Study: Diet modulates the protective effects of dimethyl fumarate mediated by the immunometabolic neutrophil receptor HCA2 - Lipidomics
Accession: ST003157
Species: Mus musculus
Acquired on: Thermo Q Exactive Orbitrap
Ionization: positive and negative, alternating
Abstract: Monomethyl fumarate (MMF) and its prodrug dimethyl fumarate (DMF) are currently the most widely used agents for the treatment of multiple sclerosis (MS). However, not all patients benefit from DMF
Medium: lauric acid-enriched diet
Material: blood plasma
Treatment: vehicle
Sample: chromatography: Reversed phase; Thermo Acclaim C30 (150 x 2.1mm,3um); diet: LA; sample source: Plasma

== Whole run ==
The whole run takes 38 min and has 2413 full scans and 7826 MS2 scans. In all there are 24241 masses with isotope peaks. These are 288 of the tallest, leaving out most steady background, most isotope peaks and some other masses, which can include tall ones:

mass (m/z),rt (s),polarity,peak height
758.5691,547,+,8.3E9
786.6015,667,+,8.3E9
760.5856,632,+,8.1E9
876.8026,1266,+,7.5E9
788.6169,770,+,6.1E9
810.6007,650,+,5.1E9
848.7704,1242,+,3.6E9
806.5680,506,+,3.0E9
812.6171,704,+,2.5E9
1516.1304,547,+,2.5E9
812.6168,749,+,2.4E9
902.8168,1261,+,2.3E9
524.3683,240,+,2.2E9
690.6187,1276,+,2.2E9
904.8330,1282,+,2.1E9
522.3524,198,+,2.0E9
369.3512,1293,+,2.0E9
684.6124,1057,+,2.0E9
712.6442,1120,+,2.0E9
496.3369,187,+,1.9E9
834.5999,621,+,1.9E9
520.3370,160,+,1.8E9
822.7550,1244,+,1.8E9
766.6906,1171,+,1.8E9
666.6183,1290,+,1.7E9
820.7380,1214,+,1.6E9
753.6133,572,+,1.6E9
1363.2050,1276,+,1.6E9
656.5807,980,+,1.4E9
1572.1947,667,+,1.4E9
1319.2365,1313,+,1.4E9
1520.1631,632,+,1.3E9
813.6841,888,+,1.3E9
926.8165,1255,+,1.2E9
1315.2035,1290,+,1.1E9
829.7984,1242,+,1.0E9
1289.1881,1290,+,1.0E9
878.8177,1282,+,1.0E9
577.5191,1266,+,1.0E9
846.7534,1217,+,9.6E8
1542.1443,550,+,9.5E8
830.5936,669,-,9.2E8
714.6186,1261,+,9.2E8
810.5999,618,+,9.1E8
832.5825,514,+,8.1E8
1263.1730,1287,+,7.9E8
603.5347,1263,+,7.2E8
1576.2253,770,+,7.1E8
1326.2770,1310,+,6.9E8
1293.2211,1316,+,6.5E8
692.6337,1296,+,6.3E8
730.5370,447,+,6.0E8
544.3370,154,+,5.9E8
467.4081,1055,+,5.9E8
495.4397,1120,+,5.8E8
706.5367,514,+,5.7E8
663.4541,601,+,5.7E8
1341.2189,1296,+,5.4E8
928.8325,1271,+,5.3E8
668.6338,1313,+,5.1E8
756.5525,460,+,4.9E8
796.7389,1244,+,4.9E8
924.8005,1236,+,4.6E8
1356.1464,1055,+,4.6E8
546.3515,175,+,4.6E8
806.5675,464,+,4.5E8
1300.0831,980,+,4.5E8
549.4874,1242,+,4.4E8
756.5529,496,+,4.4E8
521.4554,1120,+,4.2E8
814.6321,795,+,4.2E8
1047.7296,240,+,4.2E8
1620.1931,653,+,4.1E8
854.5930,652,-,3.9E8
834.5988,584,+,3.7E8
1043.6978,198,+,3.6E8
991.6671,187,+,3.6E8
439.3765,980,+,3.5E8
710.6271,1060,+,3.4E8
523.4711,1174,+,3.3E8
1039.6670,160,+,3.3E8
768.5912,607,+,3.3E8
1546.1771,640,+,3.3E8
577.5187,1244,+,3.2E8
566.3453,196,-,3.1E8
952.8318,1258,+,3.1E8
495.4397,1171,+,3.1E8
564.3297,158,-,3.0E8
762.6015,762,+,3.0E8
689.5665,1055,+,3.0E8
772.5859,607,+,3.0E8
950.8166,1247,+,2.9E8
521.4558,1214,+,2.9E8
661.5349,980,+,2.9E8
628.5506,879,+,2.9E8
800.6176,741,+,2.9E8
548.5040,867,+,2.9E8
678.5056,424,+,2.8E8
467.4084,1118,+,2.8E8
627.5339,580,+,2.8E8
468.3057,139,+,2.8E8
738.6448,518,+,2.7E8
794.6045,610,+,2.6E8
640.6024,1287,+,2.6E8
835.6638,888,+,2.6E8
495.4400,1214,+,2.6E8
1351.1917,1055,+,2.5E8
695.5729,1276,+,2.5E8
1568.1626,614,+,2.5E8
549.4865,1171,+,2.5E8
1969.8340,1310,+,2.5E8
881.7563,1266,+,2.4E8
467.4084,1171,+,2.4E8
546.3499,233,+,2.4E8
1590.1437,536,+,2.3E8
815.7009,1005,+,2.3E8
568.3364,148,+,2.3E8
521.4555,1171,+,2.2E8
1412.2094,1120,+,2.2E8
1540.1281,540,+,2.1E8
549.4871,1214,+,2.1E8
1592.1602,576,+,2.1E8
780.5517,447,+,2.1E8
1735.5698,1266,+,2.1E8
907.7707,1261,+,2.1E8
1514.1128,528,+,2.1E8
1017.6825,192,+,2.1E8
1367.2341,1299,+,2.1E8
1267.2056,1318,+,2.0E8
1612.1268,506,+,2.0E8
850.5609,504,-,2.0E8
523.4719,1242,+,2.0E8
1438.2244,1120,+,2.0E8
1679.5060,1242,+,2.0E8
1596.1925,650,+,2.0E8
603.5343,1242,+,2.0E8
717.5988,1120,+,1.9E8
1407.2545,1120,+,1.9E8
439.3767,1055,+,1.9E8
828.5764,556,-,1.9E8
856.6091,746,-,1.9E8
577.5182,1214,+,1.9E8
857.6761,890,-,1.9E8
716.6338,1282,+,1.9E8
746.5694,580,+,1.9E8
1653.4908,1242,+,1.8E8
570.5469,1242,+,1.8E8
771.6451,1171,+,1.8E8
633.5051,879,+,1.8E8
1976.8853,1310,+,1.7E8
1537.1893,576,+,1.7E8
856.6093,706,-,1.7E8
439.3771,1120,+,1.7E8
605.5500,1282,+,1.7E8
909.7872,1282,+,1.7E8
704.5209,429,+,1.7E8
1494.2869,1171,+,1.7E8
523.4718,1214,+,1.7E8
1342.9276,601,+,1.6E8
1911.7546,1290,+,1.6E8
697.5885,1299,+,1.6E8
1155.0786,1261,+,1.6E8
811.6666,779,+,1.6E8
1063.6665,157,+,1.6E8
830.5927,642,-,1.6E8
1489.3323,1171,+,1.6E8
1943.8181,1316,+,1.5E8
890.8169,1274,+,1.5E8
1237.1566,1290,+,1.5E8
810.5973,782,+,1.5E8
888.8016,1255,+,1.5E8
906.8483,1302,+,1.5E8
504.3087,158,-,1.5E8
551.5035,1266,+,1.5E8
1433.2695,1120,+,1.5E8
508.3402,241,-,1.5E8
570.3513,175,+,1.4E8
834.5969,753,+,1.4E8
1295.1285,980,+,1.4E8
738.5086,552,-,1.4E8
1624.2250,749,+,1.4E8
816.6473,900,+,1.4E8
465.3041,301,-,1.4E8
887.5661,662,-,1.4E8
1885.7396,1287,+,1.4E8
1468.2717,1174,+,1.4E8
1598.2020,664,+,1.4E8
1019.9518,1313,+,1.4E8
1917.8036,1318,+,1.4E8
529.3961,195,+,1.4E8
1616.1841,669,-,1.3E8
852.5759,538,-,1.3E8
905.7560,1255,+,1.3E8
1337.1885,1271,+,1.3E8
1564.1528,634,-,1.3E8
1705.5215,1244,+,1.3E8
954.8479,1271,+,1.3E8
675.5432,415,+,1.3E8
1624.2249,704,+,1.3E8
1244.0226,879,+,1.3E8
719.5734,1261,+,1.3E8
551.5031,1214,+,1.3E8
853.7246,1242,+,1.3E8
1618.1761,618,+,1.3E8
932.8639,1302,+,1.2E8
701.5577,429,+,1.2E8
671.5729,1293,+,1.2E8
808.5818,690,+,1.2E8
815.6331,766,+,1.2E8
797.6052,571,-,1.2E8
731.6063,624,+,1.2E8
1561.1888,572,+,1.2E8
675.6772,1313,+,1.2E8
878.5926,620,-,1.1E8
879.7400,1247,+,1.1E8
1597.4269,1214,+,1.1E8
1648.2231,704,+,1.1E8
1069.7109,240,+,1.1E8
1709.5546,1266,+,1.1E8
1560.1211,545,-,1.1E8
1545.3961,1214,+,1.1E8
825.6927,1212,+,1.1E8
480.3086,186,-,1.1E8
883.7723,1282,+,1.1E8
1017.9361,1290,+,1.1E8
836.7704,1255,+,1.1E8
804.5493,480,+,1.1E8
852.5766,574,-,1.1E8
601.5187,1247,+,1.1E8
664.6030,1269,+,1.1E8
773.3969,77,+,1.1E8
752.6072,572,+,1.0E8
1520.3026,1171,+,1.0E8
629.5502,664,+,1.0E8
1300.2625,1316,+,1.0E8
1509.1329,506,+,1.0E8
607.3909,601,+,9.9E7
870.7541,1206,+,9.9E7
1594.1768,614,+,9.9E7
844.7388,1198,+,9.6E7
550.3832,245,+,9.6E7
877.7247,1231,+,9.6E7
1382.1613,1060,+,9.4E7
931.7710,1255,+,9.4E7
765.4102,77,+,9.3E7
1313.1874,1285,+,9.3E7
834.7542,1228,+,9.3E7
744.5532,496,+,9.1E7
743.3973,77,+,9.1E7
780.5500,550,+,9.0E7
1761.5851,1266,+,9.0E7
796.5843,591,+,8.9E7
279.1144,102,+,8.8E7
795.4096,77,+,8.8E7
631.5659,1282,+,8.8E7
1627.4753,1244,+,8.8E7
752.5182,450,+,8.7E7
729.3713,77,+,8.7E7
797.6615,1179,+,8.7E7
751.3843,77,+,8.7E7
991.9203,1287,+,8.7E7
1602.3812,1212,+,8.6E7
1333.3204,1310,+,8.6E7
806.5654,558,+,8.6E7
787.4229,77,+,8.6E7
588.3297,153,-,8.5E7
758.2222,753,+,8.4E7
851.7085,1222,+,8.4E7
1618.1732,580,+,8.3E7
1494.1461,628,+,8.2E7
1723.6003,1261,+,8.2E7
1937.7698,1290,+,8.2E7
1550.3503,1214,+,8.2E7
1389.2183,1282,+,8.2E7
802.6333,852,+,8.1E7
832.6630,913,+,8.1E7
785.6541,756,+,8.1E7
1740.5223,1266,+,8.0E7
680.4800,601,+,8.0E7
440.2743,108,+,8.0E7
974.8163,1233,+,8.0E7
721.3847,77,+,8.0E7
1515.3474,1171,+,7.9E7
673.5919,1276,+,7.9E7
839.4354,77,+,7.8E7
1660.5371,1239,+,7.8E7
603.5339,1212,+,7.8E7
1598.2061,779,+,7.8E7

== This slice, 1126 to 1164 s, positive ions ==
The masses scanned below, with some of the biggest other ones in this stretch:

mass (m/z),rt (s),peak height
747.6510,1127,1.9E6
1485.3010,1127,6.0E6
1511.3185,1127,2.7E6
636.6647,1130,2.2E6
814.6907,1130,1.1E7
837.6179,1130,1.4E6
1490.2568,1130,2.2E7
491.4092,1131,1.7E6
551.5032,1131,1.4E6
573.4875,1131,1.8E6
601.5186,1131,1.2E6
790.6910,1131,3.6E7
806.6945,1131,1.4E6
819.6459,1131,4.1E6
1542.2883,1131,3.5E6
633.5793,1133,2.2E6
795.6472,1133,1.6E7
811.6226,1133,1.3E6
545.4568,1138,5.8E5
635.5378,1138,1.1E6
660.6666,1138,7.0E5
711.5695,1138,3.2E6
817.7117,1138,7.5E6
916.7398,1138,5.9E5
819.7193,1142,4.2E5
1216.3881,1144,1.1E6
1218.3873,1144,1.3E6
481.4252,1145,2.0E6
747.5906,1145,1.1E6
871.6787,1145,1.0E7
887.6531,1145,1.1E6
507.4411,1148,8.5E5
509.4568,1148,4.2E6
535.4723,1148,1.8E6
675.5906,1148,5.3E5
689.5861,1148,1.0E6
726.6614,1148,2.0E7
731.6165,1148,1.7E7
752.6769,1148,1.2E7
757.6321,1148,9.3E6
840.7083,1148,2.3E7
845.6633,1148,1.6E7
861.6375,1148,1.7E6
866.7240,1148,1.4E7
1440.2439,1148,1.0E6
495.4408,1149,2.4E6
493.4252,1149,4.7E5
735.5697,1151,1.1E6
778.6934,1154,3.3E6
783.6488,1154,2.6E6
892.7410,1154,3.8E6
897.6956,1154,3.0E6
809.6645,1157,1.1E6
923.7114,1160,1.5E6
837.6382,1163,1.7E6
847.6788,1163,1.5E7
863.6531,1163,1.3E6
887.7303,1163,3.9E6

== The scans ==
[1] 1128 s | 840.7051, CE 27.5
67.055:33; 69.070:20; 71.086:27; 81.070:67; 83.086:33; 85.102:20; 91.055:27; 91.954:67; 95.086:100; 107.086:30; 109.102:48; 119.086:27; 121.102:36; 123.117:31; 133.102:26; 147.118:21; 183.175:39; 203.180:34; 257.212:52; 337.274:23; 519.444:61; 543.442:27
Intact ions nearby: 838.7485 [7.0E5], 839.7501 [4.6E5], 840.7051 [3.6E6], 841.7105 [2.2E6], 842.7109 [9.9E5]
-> Lipid: TG 50:6 (C53H90O6, [M+NH4]+). Only the total of carbons and double bonds is known.
Peak formulas, by exact mass: 543.442 C35H59O4+ | 519.444 C33H59O4+ | 337.274 C21H37O3+ | 257.212 C15H29O3+ | 203.180 C15H23+ | 183.175 C12H23O+ | 147.118 C11H15+ | 133.102 C10H13+ | 123.117 C9H15+ | 121.102 C9H13+ | 119.086 C9H11+ | 109.102 C8H13+ | 107.086 C8H11+ | 95.086 C7H11+ | 91.055 C7H7+ | 85.102 C6H13+ | 83.086 C6H11+ | 81.070 C6H9+ | 71.086 C5H11+ | 69.070 C5H9+ | 67.055 C5H7+

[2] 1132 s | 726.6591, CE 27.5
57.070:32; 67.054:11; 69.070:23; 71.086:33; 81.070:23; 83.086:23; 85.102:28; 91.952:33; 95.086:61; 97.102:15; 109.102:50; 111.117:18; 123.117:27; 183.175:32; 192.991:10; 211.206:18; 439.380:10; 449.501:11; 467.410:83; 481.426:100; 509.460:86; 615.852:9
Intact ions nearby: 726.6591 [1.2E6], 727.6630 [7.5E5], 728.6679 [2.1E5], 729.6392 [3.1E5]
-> Lipid: TG 41:0 (C44H84O6, [M+NH4]+).
Peak formulas, by exact mass: 509.460 C32H61O4+ | 481.426 C30H57O4+ | 467.410 C29H55O4+ | 439.380 C27H51O4+ | 211.206 C14H27O+ | 183.175 C12H23O+ | 123.117 C9H15+ | 111.117 C8H15+ | 109.102 C8H13+ | 97.102 C7H13+ | 95.086 C7H11+ | 85.102 C6H13+ | 83.086 C6H11+ | 81.070 C6H9+ | 71.086 C5H11+ | 69.070 C5H9+ | 67.054 C5H7+ | 57.070 C4H9+

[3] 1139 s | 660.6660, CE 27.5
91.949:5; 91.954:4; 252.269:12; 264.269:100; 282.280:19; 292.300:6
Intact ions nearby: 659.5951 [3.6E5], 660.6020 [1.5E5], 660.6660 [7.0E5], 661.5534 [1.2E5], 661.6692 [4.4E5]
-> Lipid: Cer 18:1;O2/26:0 (C44H87NO3, [M+H-H2O]+).
Peak formulas, by exact mass: 292.300 C20H38N+ | 282.280 C18H36NO+ | 264.269 C18H34N+ | 252.269 C17H34N+

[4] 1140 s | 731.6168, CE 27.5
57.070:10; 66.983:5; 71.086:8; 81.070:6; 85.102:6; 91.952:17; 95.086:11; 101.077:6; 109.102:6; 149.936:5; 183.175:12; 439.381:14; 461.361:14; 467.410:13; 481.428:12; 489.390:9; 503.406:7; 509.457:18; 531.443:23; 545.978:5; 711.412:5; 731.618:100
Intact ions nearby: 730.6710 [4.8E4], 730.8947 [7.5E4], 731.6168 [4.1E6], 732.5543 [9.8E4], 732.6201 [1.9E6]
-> Elutes with scan 2, and the two masses fit one molecule, C44H84O6, as [M+NH4]+ there and [M+Na]+ here. So this ion is probably C44H84NaO6+.
Peak formulas, by exact mass: 731.618 C44H84NaO6+ (precursor) | 531.443 C32H60NaO4+ | 503.406 C30H56NaO4+ | 489.390 C29H54NaO4+ | 461.361 C27H50NaO4+ | 183.175 C12H23O+ | 109.102 C8H13+ | 95.086 C7H11+ | 85.102 C6H13+ | 81.070 C6H9+ | 71.086 C5H11+ | 57.070 C4H9+

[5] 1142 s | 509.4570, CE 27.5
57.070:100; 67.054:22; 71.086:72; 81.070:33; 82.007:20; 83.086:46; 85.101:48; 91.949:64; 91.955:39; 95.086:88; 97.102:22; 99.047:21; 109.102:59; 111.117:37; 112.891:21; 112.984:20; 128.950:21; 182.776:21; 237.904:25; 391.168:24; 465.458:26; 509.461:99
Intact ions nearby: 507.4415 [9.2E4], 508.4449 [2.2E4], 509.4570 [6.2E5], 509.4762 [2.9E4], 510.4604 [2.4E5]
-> Ion formula C32H61O4+; adduct and structure open. Possibly formed in the source. (p = 0.99).
Peak formulas, by exact mass: 509.461 C32H61O4+ (precursor) | 111.117 C8H15+ | 109.102 C8H13+ | 97.102 C7H13+ | 95.086 C7H11+ | 85.101 C6H13+ | 83.086 C6H11+ | 81.070 C6H9+ | 71.086 C5H11+ | 67.054 C5H7+ | 57.070 C4H9+

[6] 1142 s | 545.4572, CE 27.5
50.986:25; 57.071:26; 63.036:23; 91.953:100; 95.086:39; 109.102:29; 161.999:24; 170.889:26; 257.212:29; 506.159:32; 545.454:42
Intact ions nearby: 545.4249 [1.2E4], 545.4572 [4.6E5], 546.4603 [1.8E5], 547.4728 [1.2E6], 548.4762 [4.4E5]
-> Best ion formula, uncertain: C33H62NaO4+. This ion alone may not settle the call. Much of the strong signal is not assigned to this ion.

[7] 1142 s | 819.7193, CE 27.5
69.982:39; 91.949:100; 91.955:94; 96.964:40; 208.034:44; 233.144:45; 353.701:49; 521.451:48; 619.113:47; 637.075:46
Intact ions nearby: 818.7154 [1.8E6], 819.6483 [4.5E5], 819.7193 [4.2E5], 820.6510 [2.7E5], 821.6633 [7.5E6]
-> Best ion formula, uncertain: C50H95N2O6+. This ion alone may not settle the call. Much of the strong signal is not assigned to this ion. The spectrum may be mixed.

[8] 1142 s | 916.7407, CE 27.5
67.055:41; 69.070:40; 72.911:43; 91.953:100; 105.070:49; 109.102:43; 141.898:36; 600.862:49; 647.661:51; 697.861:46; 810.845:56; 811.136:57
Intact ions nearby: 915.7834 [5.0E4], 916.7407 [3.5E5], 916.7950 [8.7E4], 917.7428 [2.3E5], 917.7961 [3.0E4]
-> Best ion formula, uncertain: C59H98NO6+. Much of the strong signal is not assigned to this ion.

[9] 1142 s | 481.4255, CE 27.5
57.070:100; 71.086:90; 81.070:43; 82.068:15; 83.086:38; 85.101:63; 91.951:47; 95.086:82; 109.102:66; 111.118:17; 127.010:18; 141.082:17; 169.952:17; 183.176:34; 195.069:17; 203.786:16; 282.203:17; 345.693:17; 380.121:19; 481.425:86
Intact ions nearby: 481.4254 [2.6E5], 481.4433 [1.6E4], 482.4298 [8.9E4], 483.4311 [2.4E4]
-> Appears at about the same time as scan 2, which has this ion among its fragments, so it may be a piece broken off in the ion source. Without that clue: Ion formula C30H57O4+; adduct and structure open. Possibly formed in the source. (p = 1.00).
Peak formulas, by exact mass: 481.425 C30H57O4+ (precursor) | 183.176 C12H23O+ | 111.118 C8H15+ | 109.102 C8H13+ | 95.086 C7H11+ | 85.101 C6H13+ | 83.086 C6H11+ | 81.070 C6H9+ | 71.086 C5H11+ | 57.070 C4H9+

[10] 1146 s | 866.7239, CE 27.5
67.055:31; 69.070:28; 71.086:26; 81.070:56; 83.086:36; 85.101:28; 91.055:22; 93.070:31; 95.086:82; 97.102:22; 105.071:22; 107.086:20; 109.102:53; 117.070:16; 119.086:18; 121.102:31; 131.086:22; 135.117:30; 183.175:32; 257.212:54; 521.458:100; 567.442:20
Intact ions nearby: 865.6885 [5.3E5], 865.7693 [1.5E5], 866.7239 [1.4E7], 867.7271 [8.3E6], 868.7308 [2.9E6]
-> [M+NH4]+ of TG 52:7, C55H92O6 (rule-based lipid annotation). Only the total of carbons and double bonds is known.
Peak formulas, by exact mass: 567.442 C37H59O4+ | 521.458 C33H61O4+ | 257.212 C15H29O3+ | 183.175 C12H23O+ | 135.117 C10H15+ | 131.086 C10H11+ | 121.102 C9H13+ | 119.086 C9H11+ | 117.070 C9H9+ | 109.102 C8H13+ | 107.086 C8H11+ | 105.071 C8H9+ | 97.102 C7H13+ | 95.086 C7H11+ | 93.070 C7H9+ | 91.055 C7H7+ | 85.101 C6H13+ | 83.086 C6H11+ | 81.070 C6H9+ | 71.086 C5H11+ | 69.070 C5H9+ | 67.055 C5H7+

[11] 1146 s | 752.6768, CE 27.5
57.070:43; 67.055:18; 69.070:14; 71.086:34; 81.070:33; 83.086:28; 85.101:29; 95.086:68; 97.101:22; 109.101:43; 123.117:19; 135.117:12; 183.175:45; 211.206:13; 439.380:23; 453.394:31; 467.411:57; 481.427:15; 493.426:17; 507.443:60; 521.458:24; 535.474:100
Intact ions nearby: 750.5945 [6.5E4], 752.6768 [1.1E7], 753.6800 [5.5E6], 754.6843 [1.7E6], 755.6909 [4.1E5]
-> Level 3: TG 43:1 | C46H86O6 | [M+NH4]+.
Peak formulas, by exact mass: 535.474 C34H63O4+ | 521.458 C33H61O4+ | 507.443 C32H59O4+ | 493.426 C31H57O4+ | 481.427 C30H57O4+ | 467.411 C29H55O4+ | 453.394 C28H53O4+ | 439.380 C27H51O4+ | 211.206 C14H27O+ | 183.175 C12H23O+ | 135.117 C10H15+ | 123.117 C9H15+ | 109.101 C8H13+ | 97.101 C7H13+ | 95.086 C7H11+ | 85.101 C6H13+ | 83.086 C6H11+ | 81.070 C6H9+ | 71.086 C5H11+ | 69.070 C5H9+ | 67.055 C5H7+ | 57.070 C4H9+

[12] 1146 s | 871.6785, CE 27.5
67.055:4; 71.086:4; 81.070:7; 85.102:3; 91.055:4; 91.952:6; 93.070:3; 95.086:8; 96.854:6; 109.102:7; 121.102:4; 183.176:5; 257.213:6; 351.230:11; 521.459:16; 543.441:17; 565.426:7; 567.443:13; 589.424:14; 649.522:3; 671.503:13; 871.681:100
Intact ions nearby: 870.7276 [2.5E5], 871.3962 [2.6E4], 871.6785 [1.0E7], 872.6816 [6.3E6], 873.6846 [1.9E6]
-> Comes out with scan 10, and the two masses fit one molecule, C55H92O6, as [M+NH4]+ there and [M+Na]+ here. The ion is then C55H92NaO6+.
Peak formulas, by exact mass: 871.681 C55H92NaO6+ (precursor) | 671.503 C43H68NaO4+ | 257.213 C15H29O3+ | 183.176 C12H23O+ | 121.102 C9H13+ | 109.102 C8H13+ | 95.086 C7H11+ | 93.070 C7H9+ | 91.055 C7H7+ | 85.102 C6H13+ | 81.070 C6H9+ | 71.086 C5H11+ | 67.055 C5H7+

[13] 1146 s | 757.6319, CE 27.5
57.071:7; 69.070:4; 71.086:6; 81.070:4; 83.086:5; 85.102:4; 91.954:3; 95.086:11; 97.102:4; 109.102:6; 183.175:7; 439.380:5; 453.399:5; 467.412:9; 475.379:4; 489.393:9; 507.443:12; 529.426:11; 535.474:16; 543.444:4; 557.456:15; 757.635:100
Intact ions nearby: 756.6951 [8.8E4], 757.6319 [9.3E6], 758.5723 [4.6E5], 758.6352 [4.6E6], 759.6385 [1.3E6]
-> Comes out with scan 11, and together they fit one molecule, C46H86O6, as [M+NH4]+ there and [M+Na]+ here. So this ion is probably C46H86NaO6+.
Peak formulas, by exact mass: 757.635 C46H86NaO6+ (precursor) | 557.456 C34H62NaO4+ | 543.444 C33H60NaO4+ | 529.426 C32H58NaO4+ | 453.399 C28H53O4+ | 183.175 C12H23O+ | 109.102 C8H13+ | 97.102 C7H13+ | 95.086 C7H11+ | 85.102 C6H13+ | 83.086 C6H11+ | 81.070 C6H9+ | 71.086 C5H11+ | 69.070 C5H9+ | 57.071 C4H9+

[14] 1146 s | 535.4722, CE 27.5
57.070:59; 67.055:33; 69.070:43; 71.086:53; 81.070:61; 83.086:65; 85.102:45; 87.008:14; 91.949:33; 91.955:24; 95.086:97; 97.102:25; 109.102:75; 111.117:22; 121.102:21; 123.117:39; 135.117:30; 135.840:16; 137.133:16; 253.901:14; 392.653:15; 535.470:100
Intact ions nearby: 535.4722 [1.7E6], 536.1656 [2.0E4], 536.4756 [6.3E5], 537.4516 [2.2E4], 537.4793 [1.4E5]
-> Elutes with scan 11, which has this ion among its fragments, so it may be a piece formed before the scan. From this scan alone: Likely formula C34H64O5 ([M+H-H2O]+, ion C34H63O4+). (p = 0.79).
Peak formulas, by exact mass: 535.470 C34H63O4+ (precursor) | 137.133 C10H17+ | 135.117 C10H15+ | 123.117 C9H15+ | 121.102 C9H13+ | 111.117 C8H15+ | 109.102 C8H13+ | 97.102 C7H13+ | 95.086 C7H11+ | 87.008 C3H3O3+ | 85.102 C6H13+ | 83.086 C6H11+ | 81.070 C6H9+ | 71.086 C5H11+ | 69.070 C5H9+ | 67.055 C5H7+ | 57.070 C4H9+

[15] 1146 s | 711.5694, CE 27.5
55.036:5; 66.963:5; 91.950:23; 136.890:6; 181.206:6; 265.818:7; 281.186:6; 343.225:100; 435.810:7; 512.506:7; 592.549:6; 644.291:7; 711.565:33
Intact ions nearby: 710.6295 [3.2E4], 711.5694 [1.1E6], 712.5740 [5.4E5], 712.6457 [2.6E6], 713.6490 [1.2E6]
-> Probably CE 20:4;O, C47H76O3, as [M+Na]+. A better scan would help confirm this. (p = 0.74)

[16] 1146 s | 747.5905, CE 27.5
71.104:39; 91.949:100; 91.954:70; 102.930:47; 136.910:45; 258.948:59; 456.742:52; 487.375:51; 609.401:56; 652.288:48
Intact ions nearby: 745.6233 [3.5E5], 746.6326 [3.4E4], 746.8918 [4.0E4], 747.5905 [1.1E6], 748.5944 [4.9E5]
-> This mass peaks at the same time as that of scan 2, and together they fit one molecule, C44H84O6, as [M+NH4]+ there and [M+K]+ here. The ion is then C44H84KO6+.

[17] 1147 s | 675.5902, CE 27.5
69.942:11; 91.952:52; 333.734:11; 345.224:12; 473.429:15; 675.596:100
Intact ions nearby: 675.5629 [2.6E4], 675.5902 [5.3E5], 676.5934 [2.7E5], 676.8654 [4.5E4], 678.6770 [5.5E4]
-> Likely inorganic or metal-containing ion. (p = 0.65)

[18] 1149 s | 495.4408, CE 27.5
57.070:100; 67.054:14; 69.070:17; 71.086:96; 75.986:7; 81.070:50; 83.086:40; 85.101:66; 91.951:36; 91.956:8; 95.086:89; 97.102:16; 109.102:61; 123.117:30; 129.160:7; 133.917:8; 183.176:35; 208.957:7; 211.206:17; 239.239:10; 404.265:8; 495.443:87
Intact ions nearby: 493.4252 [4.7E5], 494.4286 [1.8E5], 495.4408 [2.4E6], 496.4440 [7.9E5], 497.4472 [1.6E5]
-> Ion formula C31H59O4+; adduct and structure open. Possibly formed in the source. (p = 1.00).
Peak formulas, by exact mass: 495.443 C31H59O4+ (precursor) | 239.239 C16H31O+ | 211.206 C14H27O+ | 183.176 C12H23O+ | 123.117 C9H15+ | 109.102 C8H13+ | 97.102 C7H13+ | 95.086 C7H11+ | 85.101 C6H13+ | 83.086 C6H11+ | 81.070 C6H9+ | 71.086 C5H11+ | 69.070 C5H9+ | 67.054 C5H7+ | 57.070 C4H9+

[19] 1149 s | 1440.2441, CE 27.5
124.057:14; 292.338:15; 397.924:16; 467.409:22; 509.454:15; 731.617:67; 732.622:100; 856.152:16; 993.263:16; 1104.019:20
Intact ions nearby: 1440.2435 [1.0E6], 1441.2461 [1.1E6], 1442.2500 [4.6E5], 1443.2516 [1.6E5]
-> This mass peaks at the same time as that of scan 2, and together they fit one molecule, C44H84O6, as [M+NH4]+ there and [2M+Na]+ here. So this ion is probably C88H168NaO12+.

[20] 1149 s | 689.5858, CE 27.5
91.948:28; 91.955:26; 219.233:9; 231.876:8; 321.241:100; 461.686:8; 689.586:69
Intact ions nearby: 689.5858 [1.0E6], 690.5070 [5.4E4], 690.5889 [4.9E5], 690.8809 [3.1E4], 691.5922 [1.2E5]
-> Probably CE 20:4;O, C47H76O3, as [M+H]+. This ion alone may not settle the call. (p = 0.72).
Peak formulas, by exact mass: 689.586 C47H77O3+ (precursor) | 321.241 C20H33O3+

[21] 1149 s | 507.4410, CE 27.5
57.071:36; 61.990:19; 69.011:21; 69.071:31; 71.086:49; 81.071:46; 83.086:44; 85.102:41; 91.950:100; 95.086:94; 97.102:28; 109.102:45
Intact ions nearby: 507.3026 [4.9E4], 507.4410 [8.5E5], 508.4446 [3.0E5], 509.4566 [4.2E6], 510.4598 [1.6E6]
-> Appears at about the same time as scan 11, which has this ion among its fragments, so it may be a piece broken off in the ion source. From this scan alone: Small ions: 109.102 C8H13+, 97.102 C7H13+, 95.086 C7H11+, 85.102 C6H13+, 83.086 C6H11+, 81.071 C6H9+, 71.086 C5H11+, 69.071 C5H9+, 57.071 C4H9+.

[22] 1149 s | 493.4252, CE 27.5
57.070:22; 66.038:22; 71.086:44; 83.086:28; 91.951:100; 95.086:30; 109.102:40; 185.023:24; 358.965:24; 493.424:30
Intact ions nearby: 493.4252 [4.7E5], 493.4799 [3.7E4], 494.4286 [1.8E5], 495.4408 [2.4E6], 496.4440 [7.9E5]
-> Best ion formula, uncertain: C31H57O4+. A better scan would help confirm this.

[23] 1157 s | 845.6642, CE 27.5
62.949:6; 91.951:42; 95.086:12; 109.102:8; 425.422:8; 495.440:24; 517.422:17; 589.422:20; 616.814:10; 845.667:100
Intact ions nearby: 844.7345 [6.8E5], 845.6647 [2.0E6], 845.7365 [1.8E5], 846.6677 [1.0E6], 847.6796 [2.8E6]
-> This mass peaks at the same time as that of scan 1, and the two masses fit one molecule, C53H90O6, as [M+NH4]+ there and [M+Na]+ here. The ion is then C53H90NaO6+.
Peak formulas, by exact mass: 845.667 C53H90NaO6+ (precursor) | 589.422 C37H58NaO4+ | 109.102 C8H13+ | 95.086 C7H11+

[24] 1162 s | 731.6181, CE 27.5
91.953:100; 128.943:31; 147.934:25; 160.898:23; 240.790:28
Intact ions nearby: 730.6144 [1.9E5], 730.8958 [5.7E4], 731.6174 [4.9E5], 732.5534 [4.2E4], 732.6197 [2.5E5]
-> This mass peaks at the same time as that of scan 2, and the two masses fit one molecule, C44H84O6, as [M+NH4]+ there and [M+Na]+ here. The ion is then C44H84NaO6+.

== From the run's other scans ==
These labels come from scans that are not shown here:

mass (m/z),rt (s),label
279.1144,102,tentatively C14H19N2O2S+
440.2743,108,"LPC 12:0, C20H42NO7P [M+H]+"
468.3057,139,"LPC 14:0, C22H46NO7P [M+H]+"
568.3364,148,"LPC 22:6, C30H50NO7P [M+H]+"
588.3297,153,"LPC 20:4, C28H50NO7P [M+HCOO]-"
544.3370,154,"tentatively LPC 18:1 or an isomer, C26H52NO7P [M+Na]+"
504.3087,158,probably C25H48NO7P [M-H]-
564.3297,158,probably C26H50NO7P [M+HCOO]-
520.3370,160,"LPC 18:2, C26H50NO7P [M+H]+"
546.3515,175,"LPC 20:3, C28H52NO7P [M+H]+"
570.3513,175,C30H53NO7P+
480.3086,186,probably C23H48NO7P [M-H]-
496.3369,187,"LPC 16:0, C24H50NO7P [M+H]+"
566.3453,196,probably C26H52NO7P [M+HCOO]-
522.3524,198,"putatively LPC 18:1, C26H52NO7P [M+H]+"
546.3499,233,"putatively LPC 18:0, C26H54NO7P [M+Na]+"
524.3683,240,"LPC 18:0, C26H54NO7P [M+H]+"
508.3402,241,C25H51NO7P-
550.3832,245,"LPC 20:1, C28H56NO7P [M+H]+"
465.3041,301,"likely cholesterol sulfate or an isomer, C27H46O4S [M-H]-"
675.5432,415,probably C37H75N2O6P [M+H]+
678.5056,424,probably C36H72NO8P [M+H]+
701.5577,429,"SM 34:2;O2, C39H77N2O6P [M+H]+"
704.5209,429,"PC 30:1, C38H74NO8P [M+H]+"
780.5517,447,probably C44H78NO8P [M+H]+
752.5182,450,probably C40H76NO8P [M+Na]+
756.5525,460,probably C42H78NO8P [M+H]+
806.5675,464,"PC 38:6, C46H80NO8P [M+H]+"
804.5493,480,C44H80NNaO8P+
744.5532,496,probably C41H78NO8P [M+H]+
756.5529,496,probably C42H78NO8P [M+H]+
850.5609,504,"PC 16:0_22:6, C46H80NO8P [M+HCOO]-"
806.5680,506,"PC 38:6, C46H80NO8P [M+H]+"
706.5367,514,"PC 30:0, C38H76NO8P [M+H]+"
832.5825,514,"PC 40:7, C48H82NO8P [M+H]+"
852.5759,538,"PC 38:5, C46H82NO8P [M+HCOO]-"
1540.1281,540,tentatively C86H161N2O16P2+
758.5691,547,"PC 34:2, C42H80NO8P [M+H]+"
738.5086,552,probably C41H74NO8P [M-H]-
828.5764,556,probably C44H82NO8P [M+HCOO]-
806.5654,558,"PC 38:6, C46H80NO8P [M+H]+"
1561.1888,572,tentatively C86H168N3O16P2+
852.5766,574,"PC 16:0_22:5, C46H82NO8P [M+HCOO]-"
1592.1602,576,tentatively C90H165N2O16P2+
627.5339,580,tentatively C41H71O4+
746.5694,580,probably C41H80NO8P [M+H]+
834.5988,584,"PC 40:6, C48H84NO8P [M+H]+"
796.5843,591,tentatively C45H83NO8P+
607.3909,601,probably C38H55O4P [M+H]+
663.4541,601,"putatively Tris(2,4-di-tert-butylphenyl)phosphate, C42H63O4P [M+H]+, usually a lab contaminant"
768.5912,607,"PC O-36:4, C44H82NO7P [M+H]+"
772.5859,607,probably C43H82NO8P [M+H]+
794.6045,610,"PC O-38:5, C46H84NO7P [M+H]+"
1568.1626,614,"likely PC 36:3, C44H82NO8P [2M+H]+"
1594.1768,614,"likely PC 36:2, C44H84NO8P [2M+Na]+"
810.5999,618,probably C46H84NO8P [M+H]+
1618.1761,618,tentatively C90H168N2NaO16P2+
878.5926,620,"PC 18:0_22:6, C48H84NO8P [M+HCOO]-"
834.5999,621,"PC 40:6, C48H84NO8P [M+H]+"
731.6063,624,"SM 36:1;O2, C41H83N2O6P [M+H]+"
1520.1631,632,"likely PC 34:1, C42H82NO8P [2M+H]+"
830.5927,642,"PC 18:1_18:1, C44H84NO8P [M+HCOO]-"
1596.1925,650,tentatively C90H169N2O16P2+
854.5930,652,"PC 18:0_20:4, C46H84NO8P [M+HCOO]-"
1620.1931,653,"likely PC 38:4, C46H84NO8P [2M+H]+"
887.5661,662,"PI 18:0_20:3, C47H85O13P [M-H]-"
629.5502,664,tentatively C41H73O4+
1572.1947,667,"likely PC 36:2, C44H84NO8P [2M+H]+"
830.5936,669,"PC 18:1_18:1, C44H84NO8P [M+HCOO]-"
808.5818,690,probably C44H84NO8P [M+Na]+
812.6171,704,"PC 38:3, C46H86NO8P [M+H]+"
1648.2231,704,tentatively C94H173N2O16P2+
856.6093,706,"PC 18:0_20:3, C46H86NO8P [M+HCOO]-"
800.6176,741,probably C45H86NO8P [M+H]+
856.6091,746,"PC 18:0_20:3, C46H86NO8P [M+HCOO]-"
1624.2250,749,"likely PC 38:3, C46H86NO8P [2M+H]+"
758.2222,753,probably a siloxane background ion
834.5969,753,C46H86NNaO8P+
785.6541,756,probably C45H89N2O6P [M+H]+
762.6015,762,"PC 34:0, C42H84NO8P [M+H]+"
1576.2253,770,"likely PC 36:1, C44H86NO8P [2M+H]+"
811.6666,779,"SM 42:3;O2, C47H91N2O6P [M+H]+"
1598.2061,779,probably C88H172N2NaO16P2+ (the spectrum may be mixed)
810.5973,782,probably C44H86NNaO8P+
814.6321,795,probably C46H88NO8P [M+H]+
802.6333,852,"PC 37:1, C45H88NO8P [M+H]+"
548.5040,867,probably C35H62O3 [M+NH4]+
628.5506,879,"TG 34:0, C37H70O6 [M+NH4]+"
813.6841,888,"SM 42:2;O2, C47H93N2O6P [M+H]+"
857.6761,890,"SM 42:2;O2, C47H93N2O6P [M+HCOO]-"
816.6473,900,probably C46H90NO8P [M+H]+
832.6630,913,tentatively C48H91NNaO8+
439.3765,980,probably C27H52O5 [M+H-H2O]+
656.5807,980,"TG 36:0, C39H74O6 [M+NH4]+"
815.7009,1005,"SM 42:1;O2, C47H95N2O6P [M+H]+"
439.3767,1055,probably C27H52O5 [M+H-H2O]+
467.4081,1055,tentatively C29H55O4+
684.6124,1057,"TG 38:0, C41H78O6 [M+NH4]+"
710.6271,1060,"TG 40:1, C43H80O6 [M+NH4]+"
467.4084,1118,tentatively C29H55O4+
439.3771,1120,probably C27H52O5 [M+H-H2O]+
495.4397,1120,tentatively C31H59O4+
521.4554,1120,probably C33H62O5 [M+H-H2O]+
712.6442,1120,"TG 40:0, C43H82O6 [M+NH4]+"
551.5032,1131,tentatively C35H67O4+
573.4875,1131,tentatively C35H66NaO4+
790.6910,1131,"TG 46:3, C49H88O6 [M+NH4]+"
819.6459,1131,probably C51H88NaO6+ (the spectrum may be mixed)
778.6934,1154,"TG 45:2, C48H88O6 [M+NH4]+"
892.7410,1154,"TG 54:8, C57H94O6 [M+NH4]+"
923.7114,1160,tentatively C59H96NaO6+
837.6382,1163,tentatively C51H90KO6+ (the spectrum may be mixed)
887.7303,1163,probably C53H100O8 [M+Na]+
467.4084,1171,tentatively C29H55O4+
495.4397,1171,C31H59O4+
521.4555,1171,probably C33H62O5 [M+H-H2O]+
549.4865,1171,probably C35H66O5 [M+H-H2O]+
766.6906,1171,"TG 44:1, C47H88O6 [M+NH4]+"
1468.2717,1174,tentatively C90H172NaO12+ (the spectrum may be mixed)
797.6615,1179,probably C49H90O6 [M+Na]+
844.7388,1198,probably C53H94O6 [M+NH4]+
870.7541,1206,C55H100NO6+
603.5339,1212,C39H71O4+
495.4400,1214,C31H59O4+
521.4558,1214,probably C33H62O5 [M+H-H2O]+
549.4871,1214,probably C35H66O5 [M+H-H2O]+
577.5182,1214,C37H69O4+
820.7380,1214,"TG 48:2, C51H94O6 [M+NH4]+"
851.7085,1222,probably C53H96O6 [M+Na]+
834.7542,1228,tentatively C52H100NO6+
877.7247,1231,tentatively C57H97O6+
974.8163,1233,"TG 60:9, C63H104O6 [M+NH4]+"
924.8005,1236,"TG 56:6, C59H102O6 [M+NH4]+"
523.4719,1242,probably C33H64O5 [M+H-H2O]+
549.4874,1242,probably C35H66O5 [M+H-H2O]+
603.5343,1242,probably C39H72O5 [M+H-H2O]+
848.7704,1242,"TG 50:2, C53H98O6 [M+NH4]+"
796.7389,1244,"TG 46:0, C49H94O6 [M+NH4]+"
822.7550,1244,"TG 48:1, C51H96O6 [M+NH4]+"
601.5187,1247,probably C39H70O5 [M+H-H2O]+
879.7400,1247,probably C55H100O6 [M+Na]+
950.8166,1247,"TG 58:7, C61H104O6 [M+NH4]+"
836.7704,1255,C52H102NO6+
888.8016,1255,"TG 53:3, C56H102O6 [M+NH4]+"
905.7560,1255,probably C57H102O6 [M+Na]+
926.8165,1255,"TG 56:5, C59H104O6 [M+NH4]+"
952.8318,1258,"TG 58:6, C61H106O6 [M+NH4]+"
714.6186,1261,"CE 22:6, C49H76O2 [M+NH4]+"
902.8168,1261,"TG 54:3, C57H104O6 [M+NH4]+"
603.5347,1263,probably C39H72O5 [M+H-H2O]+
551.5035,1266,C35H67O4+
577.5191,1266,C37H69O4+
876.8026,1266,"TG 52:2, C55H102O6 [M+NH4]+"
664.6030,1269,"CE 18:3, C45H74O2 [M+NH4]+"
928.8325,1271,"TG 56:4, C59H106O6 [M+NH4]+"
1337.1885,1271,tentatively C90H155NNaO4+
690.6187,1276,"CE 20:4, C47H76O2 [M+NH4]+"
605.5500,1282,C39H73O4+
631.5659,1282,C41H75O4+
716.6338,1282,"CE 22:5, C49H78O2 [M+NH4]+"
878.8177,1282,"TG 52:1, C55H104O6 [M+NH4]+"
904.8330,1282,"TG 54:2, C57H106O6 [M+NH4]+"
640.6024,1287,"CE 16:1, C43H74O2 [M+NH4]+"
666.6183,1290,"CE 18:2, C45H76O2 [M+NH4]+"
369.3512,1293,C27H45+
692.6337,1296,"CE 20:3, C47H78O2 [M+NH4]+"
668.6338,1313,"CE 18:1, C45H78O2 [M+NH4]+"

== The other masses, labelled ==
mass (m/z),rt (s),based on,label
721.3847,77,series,"likely a PEG-type polymer or detergent, one of a series 44.026 Da apart in neutral mass"
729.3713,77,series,"likely a PEG-type polymer or detergent, one of a series 44.026 Da apart in neutral mass"
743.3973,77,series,"likely a PEG-type polymer or detergent, one of a series 44.026 Da apart in neutral mass"
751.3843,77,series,"likely a PEG-type polymer or detergent, one of a series 44.026 Da apart in neutral mass"
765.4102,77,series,"likely a PEG-type polymer or detergent, one of a series 44.026 Da apart in neutral mass"
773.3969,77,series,"likely a PEG-type polymer or detergent, one of a series 44.026 Da apart in neutral mass"
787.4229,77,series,"likely a PEG-type polymer or detergent, one of a series 44.026 Da apart in neutral mass"
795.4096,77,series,"likely a PEG-type polymer or detergent, one of a series 44.026 Da apart in neutral mass"
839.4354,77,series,"likely a PEG-type polymer or detergent, one of a series 44.026 Da apart in neutral mass"
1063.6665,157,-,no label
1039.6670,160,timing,probably [2M+H]+ of the molecule that gives 520.3370 (LPC 18:2)
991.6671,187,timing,probably [2M+H]+ of the molecule that gives 496.3369 (LPC 16:0)
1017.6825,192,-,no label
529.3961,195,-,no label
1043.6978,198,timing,probably [2M+H]+ of the molecule that gives 522.3524 (putatively LPC 18:1)
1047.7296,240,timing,probably [2M+H]+ of the molecule that gives 524.3683 (LPC 18:0)
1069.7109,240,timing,probably [2M+Na]+ of the molecule that gives 524.3683 (LPC 18:0)
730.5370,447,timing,probably [M+H]+ of the molecule that gives 752.5182 (C40H76NO8P)
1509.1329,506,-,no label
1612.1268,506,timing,probably [2M+H]+ of the molecule that gives 806.5680 (PC 38:6)
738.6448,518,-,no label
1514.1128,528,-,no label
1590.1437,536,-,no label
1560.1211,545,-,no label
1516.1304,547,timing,probably [2M+H]+ of the molecule that gives 758.5691 (PC 34:2)
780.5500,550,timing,probably [M+Na]+ of the molecule that gives 758.5691 (PC 34:2)
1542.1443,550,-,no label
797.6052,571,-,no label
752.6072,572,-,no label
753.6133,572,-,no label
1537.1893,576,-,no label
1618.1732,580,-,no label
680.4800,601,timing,"probably [M+NH4]+ of the molecule that gives 663.4541 (putatively Tris(2,4-di-tert-butylphenyl)phosphate), usually a lab contaminant"
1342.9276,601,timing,"probably [2M+NH4]+ of the molecule that gives 663.4541 (putatively Tris(2,4-di-tert-butylphenyl)phosphate), usually a lab contaminant"
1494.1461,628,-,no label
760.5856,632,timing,probably [M+H]+ of the molecule that gives 1520.1631 (likely PC 34:1)
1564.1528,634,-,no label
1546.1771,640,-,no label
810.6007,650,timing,probably [M+H]+ of the molecule that gives 1620.1931 (likely PC 38:4)
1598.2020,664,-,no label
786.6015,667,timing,probably [M+H]+ of the molecule that gives 1572.1947 (likely PC 36:2)
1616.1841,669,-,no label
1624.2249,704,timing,probably [2M+H]+ of the molecule that gives 812.6171 (PC 38:3)
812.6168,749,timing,probably [M+H]+ of the molecule that gives 1624.2250 (likely PC 38:3)
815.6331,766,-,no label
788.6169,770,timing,probably [M+H]+ of the molecule that gives 1576.2253 (likely PC 36:1)
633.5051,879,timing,probably [M+Na]+ of the molecule that gives 628.5506 (TG 34:0)
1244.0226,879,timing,probably [2M+Na]+ of the molecule that gives 628.5506 (TG 34:0)
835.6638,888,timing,probably [M+Na]+ of the molecule that gives 813.6841 (SM 42:2;O2)
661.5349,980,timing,probably [M+Na]+ of the molecule that gives 656.5807 (TG 36:0)
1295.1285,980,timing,probably [2M+NH4]+ of the molecule that gives 656.5807 (TG 36:0)
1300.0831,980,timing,probably [2M+Na]+ of the molecule that gives 656.5807 (TG 36:0)
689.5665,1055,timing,probably [M+Na]+ of the molecule that gives 684.6124 (TG 38:0)
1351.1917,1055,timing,probably [2M+NH4]+ of the molecule that gives 684.6124 (TG 38:0)
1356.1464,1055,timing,probably [2M+Na]+ of the molecule that gives 684.6124 (TG 38:0)
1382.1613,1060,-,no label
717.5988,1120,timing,probably [M+Na]+ of the molecule that gives 712.6442 (TG 40:0)
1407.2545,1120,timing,probably [2M+NH4]+ of the molecule that gives 712.6442 (TG 40:0)
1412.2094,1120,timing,probably [2M+Na]+ of the molecule that gives 712.6442 (TG 40:0)
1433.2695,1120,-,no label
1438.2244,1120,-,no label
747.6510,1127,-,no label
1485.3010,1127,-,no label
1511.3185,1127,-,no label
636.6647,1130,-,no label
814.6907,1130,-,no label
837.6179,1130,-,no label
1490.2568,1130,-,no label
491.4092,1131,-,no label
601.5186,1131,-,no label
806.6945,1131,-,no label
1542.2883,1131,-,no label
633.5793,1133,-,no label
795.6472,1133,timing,probably [M+Na]+ of the molecule that gives 790.6910 (TG 46:3)
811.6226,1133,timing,probably [M+K]+ of the molecule that gives 790.6910 (TG 46:3)
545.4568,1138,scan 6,tentatively C33H62NaO4+ (the spectrum may be mixed)
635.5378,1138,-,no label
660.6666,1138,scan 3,"Cer 18:1;O2/26:0, C44H87NO3 [M+H-H2O]+"
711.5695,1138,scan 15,"likely CE 20:4;O, C47H76O3 [M+Na]+"
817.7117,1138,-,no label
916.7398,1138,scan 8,tentatively C59H98NO6+ (the spectrum may be mixed)
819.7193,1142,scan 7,tentatively C50H95N2O6+ (the spectrum may be mixed)
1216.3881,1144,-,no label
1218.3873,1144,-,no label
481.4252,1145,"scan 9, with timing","C30H57O4+, probably an in-source fragment of the molecule that gives 726.6614 (TG 41:0)"
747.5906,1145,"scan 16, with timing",probably [M+K]+ of the molecule that gives 726.6614 (TG 41:0)
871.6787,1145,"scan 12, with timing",probably [M+Na]+ of the molecule that gives 866.7240 (TG 52:7)
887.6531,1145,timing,probably [M+K]+ of the molecule that gives 866.7240 (TG 52:7)
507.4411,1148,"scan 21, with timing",probably an in-source fragment of the molecule that gives 752.6769 (TG 43:1)
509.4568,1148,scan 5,C32H61O4+
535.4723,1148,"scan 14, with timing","C34H63O4+, probably an in-source fragment of the molecule that gives 752.6769 (TG 43:1)"
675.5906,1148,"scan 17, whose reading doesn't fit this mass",no label
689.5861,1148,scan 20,"likely CE 20:4;O, C47H76O3 [M+H]+"
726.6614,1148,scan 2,"TG 41:0, C44H84O6 [M+NH4]+"
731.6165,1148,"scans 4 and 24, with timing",probably [M+Na]+ of the molecule that gives 726.6614 (TG 41:0)
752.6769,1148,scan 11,"TG 43:1, C46H86O6 [M+NH4]+"
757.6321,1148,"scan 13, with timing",probably [M+Na]+ of the molecule that gives 752.6769 (TG 43:1)
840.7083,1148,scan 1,"TG 50:6, C53H90O6 [M+NH4]+"
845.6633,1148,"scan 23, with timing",probably [M+Na]+ of the molecule that gives 840.7083 (TG 50:6)
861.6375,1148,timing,probably [M+K]+ of the molecule that gives 840.7083 (TG 50:6)
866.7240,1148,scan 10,"TG 52:7, C55H92O6 [M+NH4]+"
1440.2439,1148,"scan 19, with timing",probably [2M+Na]+ of the molecule that gives 726.6614 (TG 41:0)
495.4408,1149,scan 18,C31H59O4+
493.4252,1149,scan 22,tentatively C31H57O4+
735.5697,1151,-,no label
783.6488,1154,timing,probably [M+Na]+ of the molecule that gives 778.6934 (TG 45:2)
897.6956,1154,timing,probably [M+Na]+ of the molecule that gives 892.7410 (TG 54:8)
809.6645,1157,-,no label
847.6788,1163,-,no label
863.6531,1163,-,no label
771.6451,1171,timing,probably [M+Na]+ of the molecule that gives 766.6906 (TG 44:1)
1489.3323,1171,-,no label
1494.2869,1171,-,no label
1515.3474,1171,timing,probably [2M+NH4]+ of the molecule that gives 766.6906 (TG 44:1)
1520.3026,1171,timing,probably [2M+Na]+ of the molecule that gives 766.6906 (TG 44:1)
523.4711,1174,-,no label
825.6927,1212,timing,probably [M+Na]+ of the molecule that gives 820.7380 (TG 48:2)
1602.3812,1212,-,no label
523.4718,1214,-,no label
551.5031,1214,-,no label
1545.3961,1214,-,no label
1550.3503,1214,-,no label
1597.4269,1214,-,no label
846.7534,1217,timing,probably [M+NH4]+ of the molecule that gives 851.7085 (C53H96O6)
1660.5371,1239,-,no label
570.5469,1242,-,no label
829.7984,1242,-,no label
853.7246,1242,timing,probably [M+Na]+ of the molecule that gives 848.7704 (TG 50:2)
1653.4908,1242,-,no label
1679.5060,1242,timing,probably [2M+NH4]+ of the molecule that gives 848.7704 (TG 50:2)
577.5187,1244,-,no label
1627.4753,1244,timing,probably [2M+NH4]+ of the molecule that gives 822.7550 (TG 48:1)
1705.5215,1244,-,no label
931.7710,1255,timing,probably [M+Na]+ of the molecule that gives 926.8165 (TG 56:5)
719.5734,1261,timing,probably [M+Na]+ of the molecule that gives 714.6186 (CE 22:6)
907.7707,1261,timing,probably [M+Na]+ of the molecule that gives 902.8168 (TG 54:3)
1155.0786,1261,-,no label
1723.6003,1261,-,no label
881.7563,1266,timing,probably [M+Na]+ of the molecule that gives 876.8026 (TG 52:2)
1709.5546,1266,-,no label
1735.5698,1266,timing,probably [2M+NH4]+ of the molecule that gives 876.8026 (TG 52:2)
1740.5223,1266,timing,probably [2M+Na]+ of the molecule that gives 876.8026 (TG 52:2)
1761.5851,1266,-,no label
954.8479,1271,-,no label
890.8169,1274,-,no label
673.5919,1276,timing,probably [M+H]+ of the molecule that gives 690.6187 (CE 20:4)
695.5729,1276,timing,probably [M+Na]+ of the molecule that gives 690.6187 (CE 20:4)
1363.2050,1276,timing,probably [2M+NH4]+ of the molecule that gives 690.6187 (CE 20:4)
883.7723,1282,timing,probably [M+Na]+ of the molecule that gives 878.8177 (TG 52:1)
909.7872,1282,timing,probably [M+Na]+ of the molecule that gives 904.8330 (TG 54:2)
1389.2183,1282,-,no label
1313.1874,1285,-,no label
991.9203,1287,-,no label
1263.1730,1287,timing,probably [2M+NH4]+ of the molecule that gives 640.6024 (CE 16:1)
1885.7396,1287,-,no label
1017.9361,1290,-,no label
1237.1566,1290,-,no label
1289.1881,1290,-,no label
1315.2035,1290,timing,probably [2M+NH4]+ of the molecule that gives 666.6183 (CE 18:2)
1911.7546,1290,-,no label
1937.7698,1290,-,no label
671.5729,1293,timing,probably [M+Na]+ of the molecule that gives 666.6183 (CE 18:2)
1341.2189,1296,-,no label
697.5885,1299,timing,probably [M+Na]+ of the molecule that gives 692.6337 (CE 20:3)
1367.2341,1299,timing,probably [2M+NH4]+ of the molecule that gives 692.6337 (CE 20:3)
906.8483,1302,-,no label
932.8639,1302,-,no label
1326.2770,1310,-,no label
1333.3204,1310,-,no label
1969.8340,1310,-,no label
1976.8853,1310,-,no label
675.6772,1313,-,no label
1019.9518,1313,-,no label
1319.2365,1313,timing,probably [2M+NH4]+ of the molecule that gives 668.6338 (CE 18:1)
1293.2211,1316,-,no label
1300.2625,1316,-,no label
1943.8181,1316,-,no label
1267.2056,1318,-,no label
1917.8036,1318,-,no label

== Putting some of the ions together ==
- At 160 s, 2 masses probably come from one molecule, LPC 18:2 (C26H50NO7P): 520.3370 [M+H]+ and 1039.6670 [2M+H]+.
- At 187 s, 2 masses probably come from one molecule, LPC 16:0 (C24H50NO7P): 496.3369 [M+H]+ and 991.6671 [2M+H]+.
- At 198 s, 2 masses probably come from one molecule, putatively LPC 18:1 (C26H52NO7P): 522.3524 [M+H]+ and 1043.6978 [2M+H]+.
- At 240 s, 3 masses probably come from one molecule, LPC 18:0 (C26H54NO7P): 524.3683 [M+H]+, 1047.7296 [2M+H]+ and 1069.7109 [2M+Na]+.
- At 450 s, 2 masses probably come from one molecule, C40H76NO8P: 752.5182 [M+Na]+ and 730.5370 [M+H]+.
- At 506 s, 2 masses probably come from one molecule, PC 38:6 (C46H80NO8P): 806.5680 [M+H]+ and 1612.1268 [2M+H]+.
- At 547 s, 3 masses probably come from one molecule, PC 34:2 (C42H80NO8P): 758.5691 [M+H]+, 780.5500 [M+Na]+ and 1516.1304 [2M+H]+.
- At 601 s, 3 masses probably come from one molecule, putatively Tris(2,4-di-tert-butylphenyl)phosphate (C42H63O4P), usually a lab contaminant: 663.4541 [M+H]+, 680.4800 [M+NH4]+ and 1342.9276 [2M+NH4]+.
- At 632 s, 2 masses probably come from one molecule, likely PC 34:1 (C42H82NO8P): 1520.1631 [2M+H]+ and 760.5856 [M+H]+.
- At 653 s, 2 masses probably come from one molecule, likely PC 38:4 (C46H84NO8P): 1620.1931 [2M+H]+ and 810.6007 [M+H]+.
- At 667 s, 2 masses probably come from one molecule, likely PC 36:2 (C44H84NO8P): 1572.1947 [2M+H]+ and 786.6015 [M+H]+.
- At 704 s, 2 masses probably come from one molecule, PC 38:3 (C46H86NO8P): 812.6171 [M+H]+ and 1624.2249 [2M+H]+.
- At 749 s, 2 masses probably come from one molecule, likely PC 38:3 (C46H86NO8P): 1624.2250 [2M+H]+ and 812.6168 [M+H]+.
- At 770 s, 2 masses probably come from one molecule, likely PC 36:1 (C44H86NO8P): 1576.2253 [2M+H]+ and 788.6169 [M+H]+.
- At 879 s, 3 masses probably come from one molecule, TG 34:0 (C37H70O6): 628.5506 [M+NH4]+, 633.5051 [M+Na]+ and 1244.0226 [2M+Na]+.
- At 888 s, 2 masses probably come from one molecule, SM 42:2;O2 (C47H93N2O6P): 813.6841 [M+H]+ and 835.6638 [M+Na]+.
- At 980 s, 4 masses probably come from one molecule, TG 36:0 (C39H74O6): 656.5807 [M+NH4]+, 661.5349 [M+Na]+, 1300.0831 [2M+Na]+ and 1295.1285 [2M+NH4]+.
- At 1057 s, 4 masses probably come from one molecule, TG 38:0 (C41H78O6): 684.6124 [M+NH4]+, 689.5665 [M+Na]+, 1356.1464 [2M+Na]+ and 1351.1917 [2M+NH4]+.
- At 1120 s, 4 masses probably come from one molecule, TG 40:0 (C43H82O6): 712.6442 [M+NH4]+, 717.5988 [M+Na]+, 1412.2094 [2M+Na]+ and 1407.2545 [2M+NH4]+.
- At 1131 s, 3 masses probably come from one molecule, TG 46:3 (C49H88O6): 790.6910 [M+NH4]+, 795.6472 [M+Na]+ and 811.6226 [M+K]+.
- At 1148 s, 3 masses probably come from one molecule, TG 50:6 (C53H90O6): 840.7083 [M+NH4]+, 845.6633 [M+Na]+ and 861.6375 [M+K]+.
- At 1148 s, 5 masses probably come from one molecule, TG 41:0 (C44H84O6): 726.6614 [M+NH4]+, 731.6165 [M+Na]+, 747.5906 [M+K]+, 1440.2439 [2M+Na]+ and 481.4252 fragment.
- At 1148 s, 3 masses probably come from one molecule, TG 52:7 (C55H92O6): 866.7240 [M+NH4]+, 871.6787 [M+Na]+ and 887.6531 [M+K]+.
- At 1148 s, 4 masses probably come from one molecule, TG 43:1 (C46H86O6): 752.6769 [M+NH4]+, 757.6321 [M+Na]+, 507.4411 fragment and 535.4723 fragment.
- At 1154 s, 2 masses probably come from one molecule, TG 54:8 (C57H94O6): 892.7410 [M+NH4]+ and 897.6956 [M+Na]+.
- At 1154 s, 2 masses probably come from one molecule, TG 45:2 (C48H88O6): 778.6934 [M+NH4]+ and 783.6488 [M+Na]+.
- At 1171 s, 4 masses probably come from one molecule, TG 44:1 (C47H88O6): 766.6906 [M+NH4]+, 771.6451 [M+Na]+, 1520.3026 [2M+Na]+ and 1515.3474 [2M+NH4]+.
- At 1214 s, 2 masses probably come from one molecule, TG 48:2 (C51H94O6): 820.7380 [M+NH4]+ and 825.6927 [M+Na]+.
- At 1222 s, 2 masses probably come from one molecule, C53H96O6: 851.7085 [M+Na]+ and 846.7534 [M+NH4]+.
- At 1242 s, 3 masses probably come from one molecule, TG 50:2 (C53H98O6): 848.7704 [M+NH4]+, 853.7246 [M+Na]+ and 1679.5060 [2M+NH4]+.
- At 1244 s, 2 masses probably come from one molecule, TG 48:1 (C51H96O6): 822.7550 [M+NH4]+ and 1627.4753 [2M+NH4]+.
- At 1255 s, 2 masses probably come from one molecule, TG 56:5 (C59H104O6): 926.8165 [M+NH4]+ and 931.7710 [M+Na]+.
- At 1261 s, 2 masses probably come from one molecule, TG 54:3 (C57H104O6): 902.8168 [M+NH4]+ and 907.7707 [M+Na]+.
- At 1261 s, 2 masses probably come from one molecule, CE 22:6 (C49H76O2): 714.6186 [M+NH4]+ and 719.5734 [M+Na]+.
- At 1266 s, 4 masses probably come from one molecule, TG 52:2 (C55H102O6): 876.8026 [M+NH4]+, 881.7563 [M+Na]+, 1740.5223 [2M+Na]+ and 1735.5698 [2M+NH4]+.
- At 1276 s, 4 masses probably come from one molecule, CE 20:4 (C47H76O2): 690.6187 [M+NH4]+, 673.5919 [M+H]+, 695.5729 [M+Na]+ and 1363.2050 [2M+NH4]+.
- At 1282 s, 2 masses probably come from one molecule, TG 54:2 (C57H106O6): 904.8330 [M+NH4]+ and 909.7872 [M+Na]+.
- At 1282 s, 2 masses probably come from one molecule, TG 52:1 (C55H104O6): 878.8177 [M+NH4]+ and 883.7723 [M+Na]+.
- At 1287 s, 2 masses probably come from one molecule, CE 16:1 (C43H74O2): 640.6024 [M+NH4]+ and 1263.1730 [2M+NH4]+.
- At 1290 s, 3 masses probably come from one molecule, CE 18:2 (C45H76O2): 666.6183 [M+NH4]+, 671.5729 [M+Na]+ and 1315.2035 [2M+NH4]+.
- At 1296 s, 3 masses probably come from one molecule, CE 20:3 (C47H78O2): 692.6337 [M+NH4]+, 697.5885 [M+Na]+ and 1367.2341 [2M+NH4]+.
- At 1313 s, 2 masses probably come from one molecule, CE 18:1 (C45H78O2): 668.6338 [M+NH4]+ and 1319.2365 [2M+NH4]+.